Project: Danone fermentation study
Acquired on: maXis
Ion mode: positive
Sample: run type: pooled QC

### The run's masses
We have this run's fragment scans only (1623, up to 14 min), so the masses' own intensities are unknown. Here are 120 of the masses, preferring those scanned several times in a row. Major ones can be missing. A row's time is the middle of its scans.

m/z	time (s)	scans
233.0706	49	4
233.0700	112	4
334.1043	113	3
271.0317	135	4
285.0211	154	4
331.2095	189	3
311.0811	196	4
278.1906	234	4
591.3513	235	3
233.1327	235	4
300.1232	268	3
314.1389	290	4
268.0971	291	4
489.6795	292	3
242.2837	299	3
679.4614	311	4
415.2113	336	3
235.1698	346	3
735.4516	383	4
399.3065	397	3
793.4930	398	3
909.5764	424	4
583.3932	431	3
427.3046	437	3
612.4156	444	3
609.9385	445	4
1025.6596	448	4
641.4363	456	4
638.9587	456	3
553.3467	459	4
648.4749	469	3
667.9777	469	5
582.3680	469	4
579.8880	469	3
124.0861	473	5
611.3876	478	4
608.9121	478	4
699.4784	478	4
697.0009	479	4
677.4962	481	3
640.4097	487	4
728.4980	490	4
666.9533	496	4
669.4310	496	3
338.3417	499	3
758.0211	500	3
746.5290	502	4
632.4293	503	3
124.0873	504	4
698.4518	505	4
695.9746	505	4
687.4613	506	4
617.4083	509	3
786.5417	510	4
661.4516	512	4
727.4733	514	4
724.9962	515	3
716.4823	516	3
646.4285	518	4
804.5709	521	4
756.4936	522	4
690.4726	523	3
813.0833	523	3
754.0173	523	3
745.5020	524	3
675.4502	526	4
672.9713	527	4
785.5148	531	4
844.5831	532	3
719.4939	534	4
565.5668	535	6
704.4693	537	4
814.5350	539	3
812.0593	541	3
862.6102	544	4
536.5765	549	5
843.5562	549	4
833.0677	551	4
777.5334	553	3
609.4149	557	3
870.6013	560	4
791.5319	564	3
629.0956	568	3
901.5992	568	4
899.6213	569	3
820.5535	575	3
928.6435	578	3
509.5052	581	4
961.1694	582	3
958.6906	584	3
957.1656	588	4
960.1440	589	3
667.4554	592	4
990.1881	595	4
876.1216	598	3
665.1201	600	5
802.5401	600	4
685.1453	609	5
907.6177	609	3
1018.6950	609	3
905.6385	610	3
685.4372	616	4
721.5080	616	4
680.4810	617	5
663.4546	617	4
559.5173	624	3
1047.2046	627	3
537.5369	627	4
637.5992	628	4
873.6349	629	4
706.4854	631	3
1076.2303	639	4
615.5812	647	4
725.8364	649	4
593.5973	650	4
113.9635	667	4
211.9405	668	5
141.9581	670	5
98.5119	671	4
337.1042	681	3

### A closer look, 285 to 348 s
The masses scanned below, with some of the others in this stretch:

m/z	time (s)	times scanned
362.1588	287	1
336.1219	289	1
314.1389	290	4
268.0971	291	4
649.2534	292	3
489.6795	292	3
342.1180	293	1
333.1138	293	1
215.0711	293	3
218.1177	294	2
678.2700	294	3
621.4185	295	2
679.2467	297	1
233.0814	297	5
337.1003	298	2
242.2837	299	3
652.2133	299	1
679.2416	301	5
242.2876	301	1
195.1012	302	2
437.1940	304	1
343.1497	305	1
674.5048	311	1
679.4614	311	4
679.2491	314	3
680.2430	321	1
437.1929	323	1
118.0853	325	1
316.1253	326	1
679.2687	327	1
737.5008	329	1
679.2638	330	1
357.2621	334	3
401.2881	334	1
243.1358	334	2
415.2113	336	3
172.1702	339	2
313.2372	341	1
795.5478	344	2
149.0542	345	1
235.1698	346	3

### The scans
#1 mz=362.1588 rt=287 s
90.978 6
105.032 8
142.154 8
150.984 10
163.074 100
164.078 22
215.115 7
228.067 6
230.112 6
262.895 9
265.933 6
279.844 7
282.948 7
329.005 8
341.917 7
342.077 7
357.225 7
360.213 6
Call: Best ion formula, uncertain: C19H24NO6+. Estimated probability 0.55.
Peak formulas, by exact mass: m/z 105.032 C7H5O+; m/z 163.074 C10H11O2+; m/z 228.067 C13H10NO3+

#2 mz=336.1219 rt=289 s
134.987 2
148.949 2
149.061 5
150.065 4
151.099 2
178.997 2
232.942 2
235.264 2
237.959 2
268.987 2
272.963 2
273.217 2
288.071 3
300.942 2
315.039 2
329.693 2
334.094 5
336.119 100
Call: The ion is C18H19NNaO4+. This ion alone may not settle the call.

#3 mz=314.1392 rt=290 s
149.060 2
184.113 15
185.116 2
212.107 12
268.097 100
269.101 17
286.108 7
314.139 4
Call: [M+H]+ of C18H19NO4, probably Coumarin 314, CCOC(=O)c1cc2cc3c4c(c2oc1=O)CCCN4CCC3. Estimated probability 0.89. Class: Coumarins and derivatives.
Peak formulas, by exact mass: m/z 184.113 C13H14N+; m/z 212.107 C14H14NO+; m/z 268.097 C16H14NO3+ loss of C2H6O; m/z 286.108 C16H16NO4+ loss of C2H4; m/z 314.139 precursor
Ranked candidates for C18H19NO4 [M+H]+: Coumarin 314, CCOC(=O)c1cc2cc3c4c(c2oc1=O)CCCN4CCC3 0.89; not listed 0.11

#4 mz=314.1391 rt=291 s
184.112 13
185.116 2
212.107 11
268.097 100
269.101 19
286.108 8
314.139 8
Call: [M+H]+ of C18H19NO4, probably Coumarin 314, CCOC(=O)c1cc2cc3c4c(c2oc1=O)CCCN4CCC3. Estimated probability 0.89. Class: Coumarins and derivatives.
Peak formulas, by exact mass: m/z 184.112 C13H14N+; m/z 212.107 C14H14NO+; m/z 268.097 C16H14NO3+ loss of C2H6O; m/z 286.108 C16H16NO4+ loss of C2H4; m/z 314.139 precursor
Ranked candidates for C18H19NO4 [M+H]+: Coumarin 314, CCOC(=O)c1cc2cc3c4c(c2oc1=O)CCCN4CCC3 0.89; not listed 0.11

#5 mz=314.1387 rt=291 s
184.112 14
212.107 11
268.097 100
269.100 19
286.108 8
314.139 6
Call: [M+H]+ of C18H19NO4, probably Coumarin 314, CCOC(=O)c1cc2cc3c4c(c2oc1=O)CCCN4CCC3. Estimated probability 0.89. Class: Coumarins and derivatives.
Peak formulas, by exact mass: m/z 184.112 C13H14N+; m/z 212.107 C14H14NO+; m/z 268.097 C16H14NO3+ loss of C2H6O; m/z 286.108 C16H16NO4+ loss of C2H4; m/z 314.139 precursor
Ranked candidates for C18H19NO4 [M+H]+: Coumarin 314, CCOC(=O)c1cc2cc3c4c(c2oc1=O)CCCN4CCC3 0.89; not listed 0.11

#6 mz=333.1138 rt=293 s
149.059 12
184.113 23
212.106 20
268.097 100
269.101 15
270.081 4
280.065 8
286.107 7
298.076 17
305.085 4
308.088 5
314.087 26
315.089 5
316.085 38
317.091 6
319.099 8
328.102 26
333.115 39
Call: Reads as metal adduct ion. Estimated probability 0.62.

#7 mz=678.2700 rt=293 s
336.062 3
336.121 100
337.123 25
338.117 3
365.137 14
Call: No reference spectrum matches. Tentative formulas, best first: C40H40NO9+, score 0.22.

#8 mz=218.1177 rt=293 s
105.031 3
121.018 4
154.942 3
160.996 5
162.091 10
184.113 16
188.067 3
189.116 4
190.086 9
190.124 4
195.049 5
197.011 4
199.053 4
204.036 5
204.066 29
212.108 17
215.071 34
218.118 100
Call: C13H16NO2+; most likely C13H15NO2 as [M+H]+. No structure assigned.

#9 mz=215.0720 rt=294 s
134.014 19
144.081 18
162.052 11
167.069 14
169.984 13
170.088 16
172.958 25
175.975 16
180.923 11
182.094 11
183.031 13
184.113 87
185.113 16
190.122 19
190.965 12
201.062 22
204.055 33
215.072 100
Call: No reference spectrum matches. Formula: undetermined. Neutral losses: CH4S to 167.069.

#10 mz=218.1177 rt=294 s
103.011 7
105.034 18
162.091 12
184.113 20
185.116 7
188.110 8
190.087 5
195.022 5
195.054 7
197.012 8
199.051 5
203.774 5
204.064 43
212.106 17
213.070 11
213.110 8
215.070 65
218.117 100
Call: C13H16NO2+; most likely C13H15NO2 as [M+H]+. No structure assigned.

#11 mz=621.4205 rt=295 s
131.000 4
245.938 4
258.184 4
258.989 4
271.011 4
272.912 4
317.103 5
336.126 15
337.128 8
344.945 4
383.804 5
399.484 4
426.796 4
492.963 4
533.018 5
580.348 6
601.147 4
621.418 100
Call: Best ion formula, uncertain: C30H62NaO11+. This ion alone may not settle the call.

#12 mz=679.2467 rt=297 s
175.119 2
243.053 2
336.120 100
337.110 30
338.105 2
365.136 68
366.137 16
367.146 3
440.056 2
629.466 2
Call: Best ion formula, uncertain: C35H35N8O5S+. A better scan would help confirm this. Estimated probability 0.61.
Peak formulas, by exact mass: m/z 336.120 C16H14N7O2+
Ranked candidates for C35H34N8O5S [M+H]+: [C-]#[N+]C(=Cc1cc2c(s1)-c1ccc(N(C)CCOC(=O)NCc3ccc(COc4nc(N)nc5nc[nH]c45)cc3)cc1C2(C)C)C(=O)OC 0.14; COC(=O)C(C#N)=Cc1cc2c(s1)-c1ccc(N(C)CCOC(=O)NCc3ccc(COc4nc(N)nc5nc[nH]c45)cc3)cc1C2(C)C 0.07; not listed 0.79

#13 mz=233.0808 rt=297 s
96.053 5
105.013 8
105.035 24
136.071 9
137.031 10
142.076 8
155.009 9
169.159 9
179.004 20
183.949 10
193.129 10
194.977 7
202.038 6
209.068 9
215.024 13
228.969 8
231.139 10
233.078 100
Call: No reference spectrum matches. Formula: undetermined. Neutral losses: CH5N to 202.038.

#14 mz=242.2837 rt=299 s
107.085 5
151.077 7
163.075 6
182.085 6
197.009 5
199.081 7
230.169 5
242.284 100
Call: Best ion formula, uncertain: C16H36N+.

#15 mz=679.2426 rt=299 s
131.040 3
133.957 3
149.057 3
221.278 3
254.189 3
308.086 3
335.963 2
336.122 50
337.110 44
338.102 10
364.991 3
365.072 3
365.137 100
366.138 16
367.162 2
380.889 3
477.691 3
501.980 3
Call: Best ion formula, uncertain: C35H35N8O5S+. A better scan would help confirm this. Estimated probability 0.64.
Ranked candidates for C35H34N8O5S [M+H]+: [C-]#[N+]C(=Cc1cc2c(s1)-c1ccc(N(C)CCOC(=O)NCc3ccc(COc4nc(N)nc5nc[nH]c45)cc3)cc1C2(C)C)C(=O)OC 0.14; COC(=O)C(C#N)=Cc1cc2c(s1)-c1ccc(N(C)CCOC(=O)NCc3ccc(COc4nc(N)nc5nc[nH]c45)cc3)cc1C2(C)C 0.07; not listed 0.79

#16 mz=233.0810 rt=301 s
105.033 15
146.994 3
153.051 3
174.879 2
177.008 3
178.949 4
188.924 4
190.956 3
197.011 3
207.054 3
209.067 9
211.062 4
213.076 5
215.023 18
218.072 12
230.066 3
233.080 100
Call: Best ion formula, uncertain: C13H13O4+. Possibly formed in the source.

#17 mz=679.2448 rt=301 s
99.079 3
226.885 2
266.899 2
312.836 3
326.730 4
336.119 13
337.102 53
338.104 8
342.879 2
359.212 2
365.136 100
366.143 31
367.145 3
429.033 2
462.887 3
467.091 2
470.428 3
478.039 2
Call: Best ion formula, uncertain: C35H35N8O5S+. A better scan would help confirm this. Estimated probability 0.69.
Peak formulas, by exact mass: m/z 336.119 C16H14N7O2+
Ranked candidates for C35H34N8O5S [M+H]+: [C-]#[N+]C(=Cc1cc2c(s1)-c1ccc(N(C)CCOC(=O)NCc3ccc(COc4nc(N)nc5nc[nH]c45)cc3)cc1C2(C)C)C(=O)OC 0.16; COC(=O)C(C#N)=Cc1cc2c(s1)-c1ccc(N(C)CCOC(=O)NCc3ccc(COc4nc(N)nc5nc[nH]c45)cc3)cc1C2(C)C 0.08; not listed 0.76

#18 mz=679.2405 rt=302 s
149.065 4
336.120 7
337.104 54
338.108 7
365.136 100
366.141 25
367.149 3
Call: Best ion formula, uncertain: C35H35N8O5S+. A better scan would help confirm this. Estimated probability 0.58.
Peak formulas, by exact mass: m/z 336.120 C16H14N7O2+
Ranked candidates for C35H34N8O5S [M+H]+: [C-]#[N+]C(=Cc1cc2c(s1)-c1ccc(N(C)CCOC(=O)NCc3ccc(COc4nc(N)nc5nc[nH]c45)cc3)cc1C2(C)C)C(=O)OC 0.14; COC(=O)C(C#N)=Cc1cc2c(s1)-c1ccc(N(C)CCOC(=O)NCc3ccc(COc4nc(N)nc5nc[nH]c45)cc3)cc1C2(C)C 0.07; not listed 0.79

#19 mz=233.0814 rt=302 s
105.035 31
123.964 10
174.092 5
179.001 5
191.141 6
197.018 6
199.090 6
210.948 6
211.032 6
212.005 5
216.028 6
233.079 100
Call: The ion is C13H13O4+. Possibly formed in the source.

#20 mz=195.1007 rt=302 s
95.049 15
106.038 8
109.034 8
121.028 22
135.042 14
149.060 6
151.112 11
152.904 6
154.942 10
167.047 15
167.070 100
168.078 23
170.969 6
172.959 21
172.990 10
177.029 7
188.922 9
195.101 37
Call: C11H15O3+; most likely C11H14O3 as [M+H]+. No structure assigned. Estimated probability 0.84.
Peak formulas, by exact mass: m/z 95.049 C6H7O+; m/z 121.028 C7H5O2+ loss of C4H10O; m/z 149.060 C9H9O2+ loss of C2H6O; m/z 151.112 C10H15O+ loss of CO2; m/z 167.070 C9H11O3+ loss of C2H4; m/z 168.078 C9H12O3+•; m/z 195.101 precursor
Ranked candidates for C11H14O3 [M+H]+: Butyl paraben, CCCCOC(=O)c1ccc(O)cc1 0.13; not listed 0.87

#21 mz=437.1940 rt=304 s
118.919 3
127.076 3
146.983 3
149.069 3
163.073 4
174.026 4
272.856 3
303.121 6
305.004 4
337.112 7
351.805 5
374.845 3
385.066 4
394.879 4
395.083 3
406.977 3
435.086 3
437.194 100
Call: Best ion formula, uncertain: C24H30NaO6+. A better scan would help confirm this.

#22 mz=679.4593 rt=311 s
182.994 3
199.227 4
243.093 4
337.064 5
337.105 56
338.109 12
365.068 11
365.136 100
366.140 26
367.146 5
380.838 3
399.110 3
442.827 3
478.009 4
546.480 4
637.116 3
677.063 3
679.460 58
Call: Best ion formula, uncertain: C33H68NaO12+. This ion alone may not settle the call.

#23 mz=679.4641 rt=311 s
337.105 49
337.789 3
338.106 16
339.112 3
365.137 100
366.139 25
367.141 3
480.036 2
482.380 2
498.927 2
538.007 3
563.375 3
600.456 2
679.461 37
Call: Best ion formula, uncertain: C33H68NaO12+. This ion alone may not settle the call.

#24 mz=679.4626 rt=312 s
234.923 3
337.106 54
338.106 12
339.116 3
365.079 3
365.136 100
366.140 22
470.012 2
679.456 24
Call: Best ion formula, uncertain: C33H68NaO12+. This ion alone may not settle the call.

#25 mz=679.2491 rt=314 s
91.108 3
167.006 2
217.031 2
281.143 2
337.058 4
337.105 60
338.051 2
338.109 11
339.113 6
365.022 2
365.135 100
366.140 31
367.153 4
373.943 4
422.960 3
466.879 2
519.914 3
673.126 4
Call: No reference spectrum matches. Tentative formulas, best first: C35H39N2O12+, score 0.08.

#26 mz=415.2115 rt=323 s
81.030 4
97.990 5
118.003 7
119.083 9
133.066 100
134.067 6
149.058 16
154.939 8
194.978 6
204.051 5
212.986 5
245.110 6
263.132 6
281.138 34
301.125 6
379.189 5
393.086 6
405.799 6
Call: Best ion formula, uncertain: C24H31O6+. Estimated probability 0.53.
Peak formulas, by exact mass: m/z 133.066 C9H9O+; m/z 281.138 C15H21O5+; m/z 379.189 C24H27O4+ loss of 2 H2O

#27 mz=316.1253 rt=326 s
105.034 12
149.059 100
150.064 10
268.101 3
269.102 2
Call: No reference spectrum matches. Formula: undetermined.

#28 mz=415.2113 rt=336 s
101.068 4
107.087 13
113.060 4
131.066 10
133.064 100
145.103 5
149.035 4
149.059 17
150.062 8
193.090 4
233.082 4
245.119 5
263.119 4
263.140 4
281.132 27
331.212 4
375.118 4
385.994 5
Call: Best ion formula, uncertain: C24H31O6+. Estimated probability 0.55.
Peak formulas, by exact mass: m/z 133.064 C9H9O+; m/z 149.059 C9H9O2+; m/z 281.132 C22H17+

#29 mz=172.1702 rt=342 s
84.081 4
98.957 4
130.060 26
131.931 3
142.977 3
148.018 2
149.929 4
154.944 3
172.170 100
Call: Best ion formula, uncertain: C10H22NO+.

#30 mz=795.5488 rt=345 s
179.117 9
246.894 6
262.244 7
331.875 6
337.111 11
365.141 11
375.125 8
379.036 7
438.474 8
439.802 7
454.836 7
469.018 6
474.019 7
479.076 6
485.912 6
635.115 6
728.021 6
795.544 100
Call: Best ion formula, uncertain: C39H80NaO14+. This ion alone may not settle the call.

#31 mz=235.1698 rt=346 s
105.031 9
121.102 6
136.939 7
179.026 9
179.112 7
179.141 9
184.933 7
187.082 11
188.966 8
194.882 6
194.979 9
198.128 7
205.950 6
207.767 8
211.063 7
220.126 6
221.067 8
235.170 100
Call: Best ion formula, uncertain: C15H23O2+. A better scan would help confirm this.

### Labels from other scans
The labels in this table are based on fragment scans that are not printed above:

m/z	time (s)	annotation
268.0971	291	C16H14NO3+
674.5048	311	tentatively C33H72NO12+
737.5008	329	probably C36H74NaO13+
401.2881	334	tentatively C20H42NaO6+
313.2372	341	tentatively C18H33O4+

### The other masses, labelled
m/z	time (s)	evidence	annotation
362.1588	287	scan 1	tentatively C19H24NO6+
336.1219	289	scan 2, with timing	probably [M+Na]+ of the molecule that gives 314.1389 (likely Coumarin 314), usually a lab contaminant
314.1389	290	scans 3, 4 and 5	likely Coumarin 314, C18H19NO4 [M+H]+, usually a lab contaminant
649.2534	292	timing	probably [2M+Na]+ of the molecule that gives 314.1389 (likely Coumarin 314), usually a lab contaminant
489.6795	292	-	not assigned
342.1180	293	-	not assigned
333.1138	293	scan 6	probably a metal adduct ion
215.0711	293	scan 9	not assigned
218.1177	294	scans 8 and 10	probably C13H15NO2 [M+H]+
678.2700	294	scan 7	not assigned
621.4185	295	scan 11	tentatively C30H62NaO11+
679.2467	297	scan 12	tentatively C35H35N8O5S+
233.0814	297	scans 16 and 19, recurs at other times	tentatively C13H13O4+ (perhaps background, or a peak's tail)
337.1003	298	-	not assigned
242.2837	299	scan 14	tentatively C16H36N+
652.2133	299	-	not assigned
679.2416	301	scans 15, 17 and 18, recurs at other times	tentatively C35H35N8O5S+ (perhaps background, or a peak's tail)
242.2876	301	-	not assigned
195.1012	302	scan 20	probably C11H14O3 [M+H]+
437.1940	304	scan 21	tentatively C24H30NaO6+
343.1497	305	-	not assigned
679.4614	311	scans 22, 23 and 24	tentatively C33H68NaO12+
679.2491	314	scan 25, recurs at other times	not assigned (perhaps background, or a peak's tail)
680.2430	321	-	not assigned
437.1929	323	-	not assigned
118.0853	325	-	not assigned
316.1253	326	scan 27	not assigned
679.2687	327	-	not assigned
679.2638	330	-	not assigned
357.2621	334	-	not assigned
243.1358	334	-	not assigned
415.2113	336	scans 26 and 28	tentatively C24H31O6+
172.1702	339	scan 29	tentatively C10H22NO+
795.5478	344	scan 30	tentatively C39H80NaO14+
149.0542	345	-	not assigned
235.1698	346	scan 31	tentatively C15H23O2+

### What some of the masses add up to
- At 290 s, 3 masses probably come from one molecule, likely Coumarin 314 (C18H19NO4), usually a lab contaminant: 314.1389 [M+H]+, 336.1219 [M+Na]+ and 649.2534 [2M+Na]+.